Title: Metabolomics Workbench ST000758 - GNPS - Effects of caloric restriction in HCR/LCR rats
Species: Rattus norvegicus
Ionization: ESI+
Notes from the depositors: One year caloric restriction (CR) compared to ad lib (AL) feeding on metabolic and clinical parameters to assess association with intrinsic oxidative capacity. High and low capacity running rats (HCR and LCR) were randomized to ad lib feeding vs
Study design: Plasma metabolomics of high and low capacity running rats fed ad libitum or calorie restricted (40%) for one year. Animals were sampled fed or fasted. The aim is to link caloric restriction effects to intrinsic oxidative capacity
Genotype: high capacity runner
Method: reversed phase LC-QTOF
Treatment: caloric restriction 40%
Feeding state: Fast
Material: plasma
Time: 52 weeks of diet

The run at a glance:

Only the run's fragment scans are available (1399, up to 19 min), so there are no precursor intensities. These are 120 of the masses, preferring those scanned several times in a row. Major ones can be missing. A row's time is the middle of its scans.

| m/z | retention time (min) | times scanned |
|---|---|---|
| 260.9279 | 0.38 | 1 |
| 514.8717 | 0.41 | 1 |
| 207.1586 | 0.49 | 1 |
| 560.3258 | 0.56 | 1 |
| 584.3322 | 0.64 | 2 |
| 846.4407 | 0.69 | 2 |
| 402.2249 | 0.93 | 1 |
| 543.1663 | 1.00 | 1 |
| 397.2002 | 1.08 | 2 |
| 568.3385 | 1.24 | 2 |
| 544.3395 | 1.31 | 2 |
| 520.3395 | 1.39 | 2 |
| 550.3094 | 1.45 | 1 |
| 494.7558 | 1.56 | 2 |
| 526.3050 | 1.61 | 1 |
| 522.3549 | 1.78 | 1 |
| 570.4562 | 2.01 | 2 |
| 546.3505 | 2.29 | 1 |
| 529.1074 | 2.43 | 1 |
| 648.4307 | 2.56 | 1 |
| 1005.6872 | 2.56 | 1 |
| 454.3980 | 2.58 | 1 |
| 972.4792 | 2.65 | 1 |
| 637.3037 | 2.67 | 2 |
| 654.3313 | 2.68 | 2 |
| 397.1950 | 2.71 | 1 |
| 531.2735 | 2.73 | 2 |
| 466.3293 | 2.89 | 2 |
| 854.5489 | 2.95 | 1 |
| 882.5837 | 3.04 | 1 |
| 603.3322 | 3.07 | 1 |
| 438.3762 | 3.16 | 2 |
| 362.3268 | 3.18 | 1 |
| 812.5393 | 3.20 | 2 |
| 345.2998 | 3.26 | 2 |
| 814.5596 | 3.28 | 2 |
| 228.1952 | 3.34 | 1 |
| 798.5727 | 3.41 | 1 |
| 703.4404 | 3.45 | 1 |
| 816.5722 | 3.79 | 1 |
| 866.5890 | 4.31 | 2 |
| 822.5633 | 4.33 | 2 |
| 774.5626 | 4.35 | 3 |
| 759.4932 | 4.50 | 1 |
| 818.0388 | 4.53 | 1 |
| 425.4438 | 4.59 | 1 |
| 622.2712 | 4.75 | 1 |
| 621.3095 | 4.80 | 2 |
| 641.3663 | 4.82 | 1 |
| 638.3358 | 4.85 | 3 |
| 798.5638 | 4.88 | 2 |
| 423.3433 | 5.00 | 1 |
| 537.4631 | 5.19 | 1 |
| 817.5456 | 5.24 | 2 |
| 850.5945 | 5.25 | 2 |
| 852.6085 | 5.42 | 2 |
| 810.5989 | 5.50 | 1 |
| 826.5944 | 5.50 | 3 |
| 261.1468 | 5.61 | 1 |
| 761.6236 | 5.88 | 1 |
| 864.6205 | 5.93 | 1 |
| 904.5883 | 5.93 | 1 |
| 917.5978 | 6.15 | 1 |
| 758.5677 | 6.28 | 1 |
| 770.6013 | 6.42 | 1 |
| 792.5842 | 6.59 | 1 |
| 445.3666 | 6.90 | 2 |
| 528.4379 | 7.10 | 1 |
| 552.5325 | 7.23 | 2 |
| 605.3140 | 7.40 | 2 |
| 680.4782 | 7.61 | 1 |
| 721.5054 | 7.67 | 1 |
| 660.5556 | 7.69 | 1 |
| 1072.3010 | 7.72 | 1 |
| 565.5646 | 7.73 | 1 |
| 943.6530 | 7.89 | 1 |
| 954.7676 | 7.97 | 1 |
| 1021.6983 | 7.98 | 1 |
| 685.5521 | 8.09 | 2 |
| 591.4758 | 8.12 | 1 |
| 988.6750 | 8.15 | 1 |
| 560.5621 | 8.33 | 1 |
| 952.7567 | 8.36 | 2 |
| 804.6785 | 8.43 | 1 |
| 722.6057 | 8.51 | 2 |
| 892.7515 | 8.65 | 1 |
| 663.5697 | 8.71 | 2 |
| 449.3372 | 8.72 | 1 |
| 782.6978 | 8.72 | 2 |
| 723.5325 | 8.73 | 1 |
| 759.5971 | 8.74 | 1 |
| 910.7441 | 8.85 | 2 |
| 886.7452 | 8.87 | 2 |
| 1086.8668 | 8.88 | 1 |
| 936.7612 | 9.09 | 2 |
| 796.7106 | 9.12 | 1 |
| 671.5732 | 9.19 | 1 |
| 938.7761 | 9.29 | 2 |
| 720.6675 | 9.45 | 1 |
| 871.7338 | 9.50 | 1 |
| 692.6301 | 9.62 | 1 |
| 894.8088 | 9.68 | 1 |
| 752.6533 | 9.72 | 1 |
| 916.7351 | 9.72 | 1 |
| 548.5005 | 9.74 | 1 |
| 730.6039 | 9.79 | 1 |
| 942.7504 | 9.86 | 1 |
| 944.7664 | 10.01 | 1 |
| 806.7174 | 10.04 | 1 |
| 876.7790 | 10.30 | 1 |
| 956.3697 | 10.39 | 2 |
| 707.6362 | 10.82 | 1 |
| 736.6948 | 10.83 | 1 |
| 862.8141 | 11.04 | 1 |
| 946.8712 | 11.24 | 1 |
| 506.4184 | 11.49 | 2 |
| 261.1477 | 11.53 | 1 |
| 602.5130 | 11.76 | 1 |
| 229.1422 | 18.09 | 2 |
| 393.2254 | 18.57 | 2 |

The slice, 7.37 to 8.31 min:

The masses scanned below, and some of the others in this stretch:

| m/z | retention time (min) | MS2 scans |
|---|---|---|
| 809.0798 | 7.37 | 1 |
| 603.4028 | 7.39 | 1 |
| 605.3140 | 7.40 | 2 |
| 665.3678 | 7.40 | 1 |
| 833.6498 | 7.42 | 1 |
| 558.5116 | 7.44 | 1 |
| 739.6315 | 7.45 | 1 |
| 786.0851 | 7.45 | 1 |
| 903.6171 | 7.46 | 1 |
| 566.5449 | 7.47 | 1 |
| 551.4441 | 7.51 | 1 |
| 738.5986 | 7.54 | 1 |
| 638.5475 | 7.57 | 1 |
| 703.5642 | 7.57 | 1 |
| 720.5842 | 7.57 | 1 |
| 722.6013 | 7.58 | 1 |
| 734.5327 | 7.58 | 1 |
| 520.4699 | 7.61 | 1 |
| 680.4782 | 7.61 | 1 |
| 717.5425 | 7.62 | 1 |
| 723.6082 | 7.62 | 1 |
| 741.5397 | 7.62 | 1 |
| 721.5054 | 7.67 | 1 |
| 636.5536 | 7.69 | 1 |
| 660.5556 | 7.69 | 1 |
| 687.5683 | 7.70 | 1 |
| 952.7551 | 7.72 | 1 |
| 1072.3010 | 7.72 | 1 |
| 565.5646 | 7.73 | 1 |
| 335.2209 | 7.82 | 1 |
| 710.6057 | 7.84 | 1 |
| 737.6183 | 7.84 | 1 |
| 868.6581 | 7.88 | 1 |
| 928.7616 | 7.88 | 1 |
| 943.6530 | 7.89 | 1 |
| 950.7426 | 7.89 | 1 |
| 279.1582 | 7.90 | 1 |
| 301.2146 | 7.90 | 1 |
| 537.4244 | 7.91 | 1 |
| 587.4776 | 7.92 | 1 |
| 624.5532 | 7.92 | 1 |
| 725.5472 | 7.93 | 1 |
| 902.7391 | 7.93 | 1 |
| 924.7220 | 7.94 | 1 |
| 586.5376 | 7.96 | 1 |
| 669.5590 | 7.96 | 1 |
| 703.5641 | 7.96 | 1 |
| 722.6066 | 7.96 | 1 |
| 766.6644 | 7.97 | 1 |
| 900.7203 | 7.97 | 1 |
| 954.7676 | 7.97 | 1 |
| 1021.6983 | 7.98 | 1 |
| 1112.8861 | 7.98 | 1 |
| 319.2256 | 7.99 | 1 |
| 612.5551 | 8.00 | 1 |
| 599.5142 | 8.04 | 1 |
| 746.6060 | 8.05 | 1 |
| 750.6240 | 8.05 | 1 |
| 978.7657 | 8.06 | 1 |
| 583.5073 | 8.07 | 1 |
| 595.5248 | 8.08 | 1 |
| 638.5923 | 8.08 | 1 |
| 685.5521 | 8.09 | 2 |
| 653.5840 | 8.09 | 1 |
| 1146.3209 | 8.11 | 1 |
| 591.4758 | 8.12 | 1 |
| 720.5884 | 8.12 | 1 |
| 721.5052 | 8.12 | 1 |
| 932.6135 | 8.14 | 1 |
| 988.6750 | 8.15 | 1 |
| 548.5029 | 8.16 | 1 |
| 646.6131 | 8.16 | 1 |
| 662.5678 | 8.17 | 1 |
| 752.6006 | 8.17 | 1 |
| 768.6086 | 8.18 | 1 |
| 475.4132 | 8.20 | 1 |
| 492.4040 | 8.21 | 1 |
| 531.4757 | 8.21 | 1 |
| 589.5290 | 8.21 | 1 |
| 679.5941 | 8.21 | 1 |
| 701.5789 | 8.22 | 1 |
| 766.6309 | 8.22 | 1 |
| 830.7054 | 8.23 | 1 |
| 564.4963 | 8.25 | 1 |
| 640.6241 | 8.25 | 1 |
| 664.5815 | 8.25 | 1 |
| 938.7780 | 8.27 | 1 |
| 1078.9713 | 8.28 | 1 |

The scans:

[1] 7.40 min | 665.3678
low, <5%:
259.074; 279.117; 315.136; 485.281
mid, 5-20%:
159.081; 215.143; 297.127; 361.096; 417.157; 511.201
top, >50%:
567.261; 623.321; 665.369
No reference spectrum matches. Candidate ion formulas, none certain: C39H53O9+, score 0.20. Mass differences fit C3H6 to 623.321.

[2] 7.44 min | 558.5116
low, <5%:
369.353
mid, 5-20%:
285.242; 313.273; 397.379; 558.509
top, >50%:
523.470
Tentative composition C33H68NO5+.
Fragment ions: 285.242 C17H33O3+; 313.273 C19H37O3+; 523.470 C33H63O4+ (H2O + NH3 lost); 558.509 precursor

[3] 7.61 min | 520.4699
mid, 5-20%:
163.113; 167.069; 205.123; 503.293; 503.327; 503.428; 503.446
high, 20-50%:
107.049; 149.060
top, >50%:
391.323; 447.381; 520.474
The ion is C33H62NO3+. Confidence 1.00. Likely class: Fatty Acyls.
Fragment ions: 107.049 C7H7O+; 149.060 C9H9O2+; 163.113 C11H15O+; 205.123 C13H17O2+; 391.323 C25H43O3+; 447.381 C29H51O3+ (C4H11N lost); 503.446 C33H59O3+ (NH3 lost); 520.474 precursor

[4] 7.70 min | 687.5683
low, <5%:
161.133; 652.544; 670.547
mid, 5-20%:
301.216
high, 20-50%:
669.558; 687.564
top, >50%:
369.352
Ion C47H75O3+, likely [M+H]+ of C47H74O3; structure open. Confidence 0.91.
Fragment ions: 161.133 C12H17+; 301.216 C20H29O2+; 369.352 C27H45+; 669.558 C47H73O2+ (H2O lost)

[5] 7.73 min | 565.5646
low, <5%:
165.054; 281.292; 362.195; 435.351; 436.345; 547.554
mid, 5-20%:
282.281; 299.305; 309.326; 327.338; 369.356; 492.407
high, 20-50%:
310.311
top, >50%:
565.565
Tentative composition C36H73N2O2+. Confidence 0.72.
Possible structures for C36H72N2O2 [M+H]+ (probability): N-[2-(hexadecanoylamino)ethyl]octadecanamide, CCCCCCCCCCCCCCCCCC(=O)NCCNC(=O)CCCCCCCCCCCCCCC (40%); N-[4-(hexadecanoylamino)butyl]hexadecanamide, CCCCCCCCCCCCCCCC(=O)NCCCCNC(=O)CCCCCCCCCCCCCCC (15%); something else (45%)
Fragment ions: 282.281 C18H36NO+; 299.305 C18H39N2O+; 309.326 C20H41N2+; 310.311 C20H40NO+; 327.338 C20H43N2O+; 547.554 C36H71N2O+ (H2O lost); 565.565 precursor

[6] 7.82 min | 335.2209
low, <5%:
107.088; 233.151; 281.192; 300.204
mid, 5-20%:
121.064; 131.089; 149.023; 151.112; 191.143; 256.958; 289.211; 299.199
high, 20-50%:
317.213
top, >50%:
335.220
The ion is C20H31O4+. Confidence 0.98.
Fragment ions: 121.064 C8H9O+; 149.023 C8H5O3+; 151.112 C10H15O+; 191.143 C13H19O+; 281.192 C20H25O+ (3 H2O lost); 299.199 C20H27O2+ (2 H2O lost); 317.213 C20H29O3+ (H2O lost); 335.220 precursor

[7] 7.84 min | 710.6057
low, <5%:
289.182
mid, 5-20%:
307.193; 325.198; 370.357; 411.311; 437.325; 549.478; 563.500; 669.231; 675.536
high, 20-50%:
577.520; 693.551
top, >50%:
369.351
Tentative composition C46H80NO4+. Confidence 0.56.
Fragment ions: 289.182 C18H25O3+; 307.193 C18H27O4+; 325.198 C25H25+; 369.351 C27H45+; 563.500 C36H67O4+; 577.520 C37H69O4+

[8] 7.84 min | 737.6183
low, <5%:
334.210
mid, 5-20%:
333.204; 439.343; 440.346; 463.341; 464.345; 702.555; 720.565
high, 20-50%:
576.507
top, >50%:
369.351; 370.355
Tentative composition C47H81N2O4+. This ion alone may not settle the call. Confidence 0.70.
Fragment ions: 333.204 C20H29O4+

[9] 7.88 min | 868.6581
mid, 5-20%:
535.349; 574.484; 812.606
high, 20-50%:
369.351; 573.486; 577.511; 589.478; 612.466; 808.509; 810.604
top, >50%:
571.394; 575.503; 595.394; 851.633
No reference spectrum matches. No formula scored well. Mass differences fit NH3 to 851.633, C4H8 to 812.606.

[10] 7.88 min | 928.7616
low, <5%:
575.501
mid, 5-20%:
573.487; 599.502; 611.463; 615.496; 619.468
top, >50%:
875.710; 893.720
Tentative composition C57H102NO8+.
Fragment ions: 573.487 C37H65O4+; 575.501 C37H67O4+; 599.502 C39H67O4+; 611.463 C39H63O5+; 615.496 C39H67O5+; 875.710 C57H95O6+ (2 H2O + NH3 lost); 893.720 C57H97O7+ (H2O + NH3 lost)

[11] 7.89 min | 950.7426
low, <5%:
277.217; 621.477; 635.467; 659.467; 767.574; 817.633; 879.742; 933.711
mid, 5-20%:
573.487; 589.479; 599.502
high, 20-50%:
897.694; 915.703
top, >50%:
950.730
Tentative composition C57H101NNaO8+. This ion alone may not settle the call. Confidence 0.63.
Fragment ions: 635.467 C39H64NaO5+; 817.633 C51H86NaO6+; 933.711 C57H98NaO8+ (NH3 lost)

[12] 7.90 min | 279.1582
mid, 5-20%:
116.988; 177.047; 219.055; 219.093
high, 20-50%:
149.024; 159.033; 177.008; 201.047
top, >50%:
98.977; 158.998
Reads as calcium adduct ion (CaC10H27N2O4+). Confidence 0.73.

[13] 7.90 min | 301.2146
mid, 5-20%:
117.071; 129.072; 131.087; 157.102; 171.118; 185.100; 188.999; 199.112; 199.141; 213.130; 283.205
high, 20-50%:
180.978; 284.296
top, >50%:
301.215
The ion is C20H29O2+.

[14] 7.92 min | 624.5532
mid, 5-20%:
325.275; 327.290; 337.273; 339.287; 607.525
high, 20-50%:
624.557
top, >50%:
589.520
Ion C38H74NO5+, likely [M+NH4]+ of C38H70O5; structure open. Confidence 0.97. Likely class: Glycerolipids.
Fragment ions: 325.275 C20H37O3+; 327.290 C20H39O3+; 337.273 C21H37O3+; 339.287 C21H39O3+; 589.520 C38H69O4+ (H2O + NH3 lost); 624.557 precursor

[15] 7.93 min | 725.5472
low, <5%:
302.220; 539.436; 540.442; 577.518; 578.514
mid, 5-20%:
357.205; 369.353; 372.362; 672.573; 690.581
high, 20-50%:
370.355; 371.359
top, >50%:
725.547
Tentative composition C47H74NaO4+. Confidence 0.59.
Possible structures for C47H74O4 [M+Na]+ (probability): CCCCCC(O)C=CC1C(=O)C=CC1CC=CCCCC(=O)OC1CCC2(C)C(=CCC3C2CCC2(C)C(C(C)CCCC(C)C)CCC32)C1 (36%); something else (64%)

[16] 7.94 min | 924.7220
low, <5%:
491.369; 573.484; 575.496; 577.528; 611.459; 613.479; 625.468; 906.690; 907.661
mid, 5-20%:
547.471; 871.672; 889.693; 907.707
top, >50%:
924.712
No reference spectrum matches. No formula scored well. Mass differences fit NH3 to 907.707, H2O + NH3 to 889.693.

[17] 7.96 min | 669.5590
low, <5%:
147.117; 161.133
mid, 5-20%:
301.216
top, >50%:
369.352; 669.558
[M+H]+ of C47H72O2; a weak lead is CC(C=CC1=C(C)CCCC1(C)C)=CC=CC(C)=CC(=O)OC1CCC2(C)C(=CCC3C2CCC2(C)C(C(C)CCCC(C)C)CCC32)C1 or something close to it. Confidence 0.51.
Possible structures for C47H72O2 [M+H]+ (probability): CC(C=CC1=C(C)CCCC1(C)C)=CC=CC(C)=CC(=O)OC1CCC2(C)C(=CCC3C2CCC2(C)C(C(C)CCCC(C)C)CCC32)C1 (21%); CC(C=CC1=C(C)CCCC1(C)C)=CC=CC(C)=CC(=O)OC1CCC2(C)C(=CCC3C4CC(C(C)CCCC(C)C)CC4(C)CCC32)C1 (11%); something else (68%)
Fragment ions: 147.117 C11H15+; 161.133 C12H17+; 301.216 C20H29O2+; 369.352 C27H45+; 669.558 precursor

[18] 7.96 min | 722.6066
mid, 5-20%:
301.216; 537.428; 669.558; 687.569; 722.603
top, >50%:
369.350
[M+NH4]+ of CE 20:4;O2, C47H76O4. Confidence 0.92.
Fragment ions: 301.216 C20H29O2+; 369.350 C27H45+; 537.428 C36H57O3+; 669.558 C47H73O2+ (2 H2O + NH3 lost); 687.569 C47H75O3+ (H2O + NH3 lost); 722.603 precursor

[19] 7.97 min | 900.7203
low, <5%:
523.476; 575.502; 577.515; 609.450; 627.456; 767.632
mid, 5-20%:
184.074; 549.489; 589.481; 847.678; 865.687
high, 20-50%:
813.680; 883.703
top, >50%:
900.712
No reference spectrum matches. No formula scored well. Mass differences fit NH3 to 883.703, H2O + NH3 to 865.687.

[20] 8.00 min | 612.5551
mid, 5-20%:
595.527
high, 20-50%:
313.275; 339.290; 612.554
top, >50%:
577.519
diacylglycerol; DG 16:0_18:1; C37H70O5; [M+NH4]+.
Fragment ions: 313.275 C19H37O3+; 339.290 C21H39O3+; 577.519 C37H69O4+ (H2O + NH3 lost); 595.527 C37H71O5+ (NH3 lost); 612.554 precursor

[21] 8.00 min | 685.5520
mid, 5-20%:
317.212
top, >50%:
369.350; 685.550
Tentative composition C47H73O3+. Confidence 0.57.
Possible structures (probability): CCCCCC(O)C=CC1C(=O)C=CC1CC=CCCCC(=O)OC1CCC2(C)C(=CCC3C2CCC2(C)C(C(C)CCCC(C)C)CCC32)C1 as [M+H-H2O]+ (12%); CCCCCC=CC=C1C(=O)C=CC1CC=CCCCC(=O)OC1CCC2(C)C(=CCC3C2CCC2(C)C(C(C)CCCC(C)C)CCC32)C1 as [M+H]+ (in silico) (5%); CCCCCC(O)C=CC1C(O)CC(=O)C1CC=CCCCC(=O)OC1CCC2(C)C(=CCC3C2CCC2(C)C(C(C)CCCC(C)C)CCC32)C1 as [M+H-2H2O]+ (5%); something else (78%)
Fragment ions: 317.212 C20H29O3+; 369.350 C27H45+; 685.550 precursor

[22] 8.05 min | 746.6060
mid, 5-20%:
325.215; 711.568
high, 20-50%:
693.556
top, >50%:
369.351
Likely the lipid CE 22:6;O2 (C49H76O4, [M+NH4]+). Confidence 0.83.
Fragment ions: 325.215 C22H29O2+; 369.351 C27H45+; 693.556 C49H73O2+ (2 H2O + NH3 lost); 711.568 C49H75O3+ (H2O + NH3 lost)

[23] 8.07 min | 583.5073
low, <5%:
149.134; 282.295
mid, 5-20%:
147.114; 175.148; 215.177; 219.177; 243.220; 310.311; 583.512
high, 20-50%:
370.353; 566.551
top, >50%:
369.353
Tentative composition C39H67O3+. Confidence 0.64.
Possible structures for C39H66O3 [M+H]+ (probability): CC(C)CCCC(C)C1CCC2C3CC=C4CC(OC(=O)CCCCCCCCCCC=O)CCC4(C)C3CCC12C (in silico) (8%); CCCCCCCCCC(=O)CC(=O)OC1CCC2(C)C(=CCC3C2CCC2(C)C(CCCCCCCC)CCC32)C1 (in silico) (4%); something else (88%)
Fragment ions: 149.134 C11H17+; 175.148 C13H19+; 219.177 C15H23O+; 369.353 C27H45+; 583.512 precursor

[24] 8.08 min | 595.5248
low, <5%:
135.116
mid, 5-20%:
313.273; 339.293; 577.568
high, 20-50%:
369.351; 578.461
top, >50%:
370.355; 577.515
Appears at about the same time as scan 20, and together they fit one molecule, C37H70O5, as [M+NH4]+ there and [M+H]+ here. So this ion is probably C37H71O5+.

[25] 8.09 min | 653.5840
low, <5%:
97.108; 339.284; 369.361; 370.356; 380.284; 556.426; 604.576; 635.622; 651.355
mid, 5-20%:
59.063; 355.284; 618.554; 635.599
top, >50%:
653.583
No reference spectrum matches. No formula scored well. Mass differences fit H2O + NH3 to 618.554.

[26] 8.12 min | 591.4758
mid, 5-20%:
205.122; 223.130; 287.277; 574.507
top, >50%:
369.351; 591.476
[M+H]+ of C40H62O3; a weak lead is Cc1ccc(OCCCCCC(=O)OC2CCC3(C)C(=CCC4C3CCC3(C)C(C(C)CCCC(C)C)CCC43)C2)cc1 or something close to it. Confidence 0.51. Likely class: Steroids and steroid derivatives. This scan alone may not settle the call.
Possible structures for C40H62O3 [M+H]+ (probability): Cc1ccc(OCCCCCC(=O)OC2CCC3(C)C(=CCC4C3CCC3(C)C(C(C)CCCC(C)C)CCC43)C2)cc1 (20%); CCCCCCOc1ccc(C(=O)OC2CCC3(C)C(=CCC4C3CCC3(C)C(C(C)CCCC(C)C)CCC43)C2)cc1 (18%); CCCCCCCCC1CCC2C3CC=C4CC(OC(=O)Oc5ccc(CCCCCC)cc5)CCC4(C)C3CCC12C (7%); CCCCCCOc1ccccc1C(=O)OC1CCC2(C)C(=CCC3C2CCC2(C)C(C(C)CCCC(C)C)CCC32)C1 (5%); something else (50%)
Fragment ions: 205.122 C13H17O2+; 369.351 C27H45+; 591.476 precursor

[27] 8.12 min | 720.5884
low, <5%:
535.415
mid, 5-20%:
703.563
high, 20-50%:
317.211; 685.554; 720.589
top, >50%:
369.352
Tentatively CCCCCC(O)C=CC1C(=O)C=CC1CC=CCCCC(=O)OC1CCC2(C)C(=CCC3C2CCC2(C)C(C(C)CCCC(C)C)CCC32)C1 (C47H74O4, [M+NH4]+). Confidence 0.60. Likely class: Steroids and steroid derivatives.
Possible structures for C47H74O4 [M+NH4]+ (probability): CCCCCC(O)C=CC1C(=O)C=CC1CC=CCCCC(=O)OC1CCC2(C)C(=CCC3C2CCC2(C)C(C(C)CCCC(C)C)CCC32)C1 (60%); something else (40%)
Fragment ions: 317.211 C20H29O3+; 369.352 C27H45+; 535.415 C36H55O3+; 685.554 C47H73O3+ (H2O + NH3 lost); 703.563 C47H75O4+ (NH3 lost); 720.589 precursor

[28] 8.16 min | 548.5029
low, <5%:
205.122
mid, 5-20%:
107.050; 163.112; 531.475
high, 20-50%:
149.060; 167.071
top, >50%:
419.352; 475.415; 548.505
[M+NH4]+ of C35H62O3; probably Irganox 1076, CCCCCCCCCCCCCCCCCCOC(=O)CCc1cc(C(C)(C)C)c(O)c(C(C)(C)C)c1 or a near isomer. Confidence 0.90. Likely class: Fatty Acyls.
Possible structures for C35H62O3 [M+NH4]+ (probability): Irganox 1076, CCCCCCCCCCCCCCCCCCOC(=O)CCc1cc(C(C)(C)C)c(O)c(C(C)(C)C)c1 (41%); something else (59%)
Fragment ions: 107.050 C7H7O+; 149.060 C9H9O2+; 163.112 C11H15O+; 167.071 C9H11O3+; 205.122 C13H17O2+; 419.352 C27H47O3+; 475.415 C31H55O3+ (C4H11N lost); 531.475 C35H63O3+ (NH3 lost); 548.505 precursor

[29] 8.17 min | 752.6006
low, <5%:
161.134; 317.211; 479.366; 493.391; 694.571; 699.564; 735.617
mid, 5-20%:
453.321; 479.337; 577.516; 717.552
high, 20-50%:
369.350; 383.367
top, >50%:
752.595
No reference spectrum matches. Candidate ion formulas, none certain: C44H82NO8+, score 0.48. Fragments with one fitting formula: 161.134 C12H17+.

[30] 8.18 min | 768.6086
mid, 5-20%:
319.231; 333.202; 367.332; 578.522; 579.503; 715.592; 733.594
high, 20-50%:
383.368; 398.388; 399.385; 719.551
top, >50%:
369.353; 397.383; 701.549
Tentative composition C48H82NO6+. Confidence 0.73.
Fragment ions: 369.353 C27H45+; 383.368 C28H47+; 397.383 C29H49+; 399.385 C25H51O3+; 579.503 C36H67O5+; 701.549 C47H73O4+; 715.592 C45H79O6+ (C3H3N lost)

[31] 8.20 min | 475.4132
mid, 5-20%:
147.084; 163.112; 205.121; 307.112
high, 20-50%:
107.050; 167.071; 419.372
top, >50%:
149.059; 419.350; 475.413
[M+H]+ of C31H54O3; a weak lead is octadecyl 3-(3-tert-butyl-4-hydroxyphenyl)propanoate, CCCCCCCCCCCCCCCCCCOC(=O)CCc1ccc(O)c(C(C)(C)C)c1 or something close to it. Confidence 0.58. Likely class: Fatty Acyls.
Fragment ions: 107.050 C7H7O+; 149.059 C9H9O2+; 163.112 C11H15O+; 167.071 C9H11O3+; 419.350 C27H47O3+ (C4H8 lost); 475.413 precursor

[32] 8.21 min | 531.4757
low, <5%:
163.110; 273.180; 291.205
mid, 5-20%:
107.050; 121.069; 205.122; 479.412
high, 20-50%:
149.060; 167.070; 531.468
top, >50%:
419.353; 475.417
Comes out with scan 28, and together they fit one molecule, C35H62O3, as [M+NH4]+ there and [M+H]+ here. [M+H]+ of C35H62O3; probably Irganox 1076, CCCCCCCCCCCCCCCCCCOC(=O)CCc1cc(C(C)(C)C)c(O)c(C(C)(C)C)c1 or a near isomer. Confidence 0.76. Likely class: Fatty Acyls.
Fragment ions: 107.050 C7H7O+; 149.060 C9H9O2+; 167.070 C9H11O3+; 205.122 C13H17O2+; 419.353 C27H47O3+; 475.417 C31H55O3+ (C4H8 lost)

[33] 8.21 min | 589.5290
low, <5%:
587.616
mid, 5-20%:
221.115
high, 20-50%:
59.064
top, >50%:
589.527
The ion is C37H69N2O3+. This ion alone may not settle the call.

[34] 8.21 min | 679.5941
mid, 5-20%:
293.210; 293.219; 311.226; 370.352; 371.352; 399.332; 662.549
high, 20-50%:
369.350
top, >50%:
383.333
The ion is C41H79N2O5+. This ion alone may not settle the call.

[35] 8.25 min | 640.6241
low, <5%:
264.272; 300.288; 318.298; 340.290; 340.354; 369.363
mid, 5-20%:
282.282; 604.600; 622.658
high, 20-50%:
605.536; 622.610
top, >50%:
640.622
Tentatively the lipid Cer 40:0;O3 (C40H81NO4, [M+H]+). Confidence 0.65.
Fragment ions: 264.272 C18H34N+; 282.282 C18H36NO+; 300.288 C18H38NO2+; 604.600 C40H78NO2+ (2 H2O lost); 622.610 C40H80NO3+ (H2O lost); 640.622 precursor

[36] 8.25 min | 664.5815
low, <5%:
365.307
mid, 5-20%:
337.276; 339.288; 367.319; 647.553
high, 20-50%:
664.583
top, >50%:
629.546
The ion is C41H78NO5+. This scan alone may not settle the call.

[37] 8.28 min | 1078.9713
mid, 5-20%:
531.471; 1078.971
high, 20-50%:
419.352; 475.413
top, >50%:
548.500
Tentative composition C70H128NO6+. This ion alone may not settle the call. Some main peaks are unassigned, so the spectrum may be mixed.

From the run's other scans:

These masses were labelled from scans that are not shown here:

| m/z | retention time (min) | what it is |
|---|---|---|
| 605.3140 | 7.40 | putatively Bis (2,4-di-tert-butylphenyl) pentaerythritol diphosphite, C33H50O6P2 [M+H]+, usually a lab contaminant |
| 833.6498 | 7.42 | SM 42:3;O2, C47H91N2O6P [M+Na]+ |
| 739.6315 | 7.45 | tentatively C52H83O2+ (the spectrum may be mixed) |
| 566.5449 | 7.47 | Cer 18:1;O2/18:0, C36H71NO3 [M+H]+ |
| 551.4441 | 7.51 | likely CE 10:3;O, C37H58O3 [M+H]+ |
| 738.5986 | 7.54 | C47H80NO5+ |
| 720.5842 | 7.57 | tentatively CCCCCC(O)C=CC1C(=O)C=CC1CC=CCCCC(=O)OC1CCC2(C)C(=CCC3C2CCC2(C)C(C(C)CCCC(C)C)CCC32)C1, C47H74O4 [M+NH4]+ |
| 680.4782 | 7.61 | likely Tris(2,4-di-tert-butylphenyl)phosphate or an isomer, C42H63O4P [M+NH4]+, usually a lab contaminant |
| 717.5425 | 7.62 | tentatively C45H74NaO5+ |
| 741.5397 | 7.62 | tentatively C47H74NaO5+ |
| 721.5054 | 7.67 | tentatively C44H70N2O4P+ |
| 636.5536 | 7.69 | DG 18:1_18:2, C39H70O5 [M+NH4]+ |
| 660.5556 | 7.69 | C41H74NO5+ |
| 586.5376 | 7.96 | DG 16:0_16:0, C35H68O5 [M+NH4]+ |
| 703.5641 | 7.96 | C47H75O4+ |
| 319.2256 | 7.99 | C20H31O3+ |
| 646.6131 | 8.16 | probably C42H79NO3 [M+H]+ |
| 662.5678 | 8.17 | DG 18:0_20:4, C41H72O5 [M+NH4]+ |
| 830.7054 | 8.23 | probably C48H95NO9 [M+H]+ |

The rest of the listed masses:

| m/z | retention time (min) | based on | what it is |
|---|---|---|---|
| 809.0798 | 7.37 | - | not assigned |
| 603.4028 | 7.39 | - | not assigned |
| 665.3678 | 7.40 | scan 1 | not assigned |
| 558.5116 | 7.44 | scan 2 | tentatively C33H68NO5+ |
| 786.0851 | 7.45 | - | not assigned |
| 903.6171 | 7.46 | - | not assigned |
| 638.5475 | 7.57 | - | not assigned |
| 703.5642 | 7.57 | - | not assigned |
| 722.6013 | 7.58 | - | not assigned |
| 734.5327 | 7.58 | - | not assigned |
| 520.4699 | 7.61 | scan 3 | C33H62NO3+ |
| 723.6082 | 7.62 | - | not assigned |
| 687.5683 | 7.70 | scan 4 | probably C47H74O3 [M+H]+ |
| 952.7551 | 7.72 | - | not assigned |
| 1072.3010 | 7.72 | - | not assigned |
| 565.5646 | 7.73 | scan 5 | tentatively C36H73N2O2+ |
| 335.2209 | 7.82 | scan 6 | C20H31O4+ |
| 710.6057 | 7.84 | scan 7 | tentatively C46H80NO4+ |
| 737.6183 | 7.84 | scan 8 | tentatively C47H81N2O4+ |
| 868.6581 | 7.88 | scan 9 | not assigned |
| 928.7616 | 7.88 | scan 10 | tentatively C57H102NO8+ |
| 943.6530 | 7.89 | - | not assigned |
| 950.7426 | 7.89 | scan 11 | tentatively C57H101NNaO8+ |
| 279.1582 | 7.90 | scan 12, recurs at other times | probably a calcium adduct ion (perhaps background, or a peak's tail) |
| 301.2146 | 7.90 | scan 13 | probably C20H29O2+ |
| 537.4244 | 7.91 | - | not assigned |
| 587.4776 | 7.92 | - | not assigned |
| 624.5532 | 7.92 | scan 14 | probably C38H70O5 [M+NH4]+ |
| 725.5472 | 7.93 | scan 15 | tentatively C47H74NaO4+ |
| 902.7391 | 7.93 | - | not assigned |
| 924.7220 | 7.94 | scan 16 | not assigned |
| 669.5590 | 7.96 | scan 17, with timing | tentatively CC(C=CC1=C(C)CCCC1(C)C)=CC=CC(C)=CC(=O)OC1CCC2(C)C(=CCC3C2CCC2(C)C(C(C)CCCC(C)C)CCC32)C1 or an isomer, C47H72O2 [M+H]+, though it may just be [M+H-2H2O]+ of the molecule that gives 722.6066 (CE 20:4;O2) |
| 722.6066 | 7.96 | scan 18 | CE 20:4;O2, C47H76O4 [M+NH4]+ |
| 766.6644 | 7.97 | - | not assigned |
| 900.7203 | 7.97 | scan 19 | not assigned |
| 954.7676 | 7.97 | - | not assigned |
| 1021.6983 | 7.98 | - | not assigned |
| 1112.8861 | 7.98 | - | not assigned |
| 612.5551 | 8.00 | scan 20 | DG 16:0_18:1, C37H70O5 [M+NH4]+ |
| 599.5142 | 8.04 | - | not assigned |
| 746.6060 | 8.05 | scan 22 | likely CE 22:6;O2, C49H76O4 [M+NH4]+ |
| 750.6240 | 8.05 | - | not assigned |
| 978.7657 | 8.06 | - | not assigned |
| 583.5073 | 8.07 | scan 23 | tentatively C39H67O3+ |
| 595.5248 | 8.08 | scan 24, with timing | probably [M+H]+ of the molecule that gives 612.5551 (DG 16:0_18:1) |
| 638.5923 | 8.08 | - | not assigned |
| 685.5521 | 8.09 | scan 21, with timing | probably [M+H-H2O]+ of the molecule that gives 720.5884 (C47H74O4) |
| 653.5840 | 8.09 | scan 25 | not assigned |
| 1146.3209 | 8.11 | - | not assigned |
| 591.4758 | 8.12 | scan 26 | tentatively Cc1ccc(OCCCCCC(=O)OC2CCC3(C)C(=CCC4C3CCC3(C)C(C(C)CCCC(C)C)CCC43)C2)cc1 or an isomer, C40H62O3 [M+H]+ |
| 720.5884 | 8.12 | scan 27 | tentatively CCCCCC(O)C=CC1C(=O)C=CC1CC=CCCCC(=O)OC1CCC2(C)C(=CCC3C2CCC2(C)C(C(C)CCCC(C)C)CCC32)C1, C47H74O4 [M+NH4]+ |
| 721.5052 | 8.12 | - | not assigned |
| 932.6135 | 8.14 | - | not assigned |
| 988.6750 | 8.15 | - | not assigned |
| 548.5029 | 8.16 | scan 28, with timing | probably [M+NH4]+ of the molecule that gives 531.4757 (likely Irganox 1076 or an isomer), usually a lab contaminant |
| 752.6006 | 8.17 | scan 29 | not assigned |
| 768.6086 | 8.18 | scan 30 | tentatively C48H82NO6+ |
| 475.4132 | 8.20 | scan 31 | tentatively octadecyl 3-(3-tert-butyl-4-hydroxyphenyl)propanoate or an isomer, C31H54O3 [M+H]+, usually a lab contaminant |
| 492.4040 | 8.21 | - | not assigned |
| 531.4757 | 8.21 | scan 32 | likely Irganox 1076 or an isomer, C35H62O3 [M+H]+, usually a lab contaminant |
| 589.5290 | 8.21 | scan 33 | probably C37H69N2O3+ |
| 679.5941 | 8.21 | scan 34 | probably C41H79N2O5+ |
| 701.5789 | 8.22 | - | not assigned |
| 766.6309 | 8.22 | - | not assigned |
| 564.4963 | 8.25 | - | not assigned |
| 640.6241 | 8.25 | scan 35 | tentatively Cer 40:0;O3, C40H81NO4 [M+H]+ |
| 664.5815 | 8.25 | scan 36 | probably C41H78NO5+ |
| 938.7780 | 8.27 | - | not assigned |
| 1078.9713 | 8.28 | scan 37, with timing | probably [2M+NH4]+ of the molecule that gives 531.4757 (likely Irganox 1076 or an isomer), usually a lab contaminant |

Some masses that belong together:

- At 8.00 min, 2 masses probably come from one molecule, DG 16:0_18:1 (C37H70O5): 612.5551 [M+NH4]+ and 595.5248 [M+H]+.
- At 8.12 min, 2 masses probably come from one molecule, tentatively CCCCCC(O)C=CC1C(=O)C=CC1CC=CCCCC(=O)OC1CCC2(C)C(=CCC3C2CCC2(C)C(C(C)CCCC(C)C)CCC32)C1 (C47H74O4): 720.5884 [M+NH4]+ and 685.5521 [M+H-H2O]+.
- At 8.21 min, 3 masses probably come from one molecule, likely Irganox 1076 or an isomer (C35H62O3), usually a lab contaminant: 531.4757 [M+H]+, 548.5029 [M+NH4]+ and 1078.9713 [2M+NH4]+.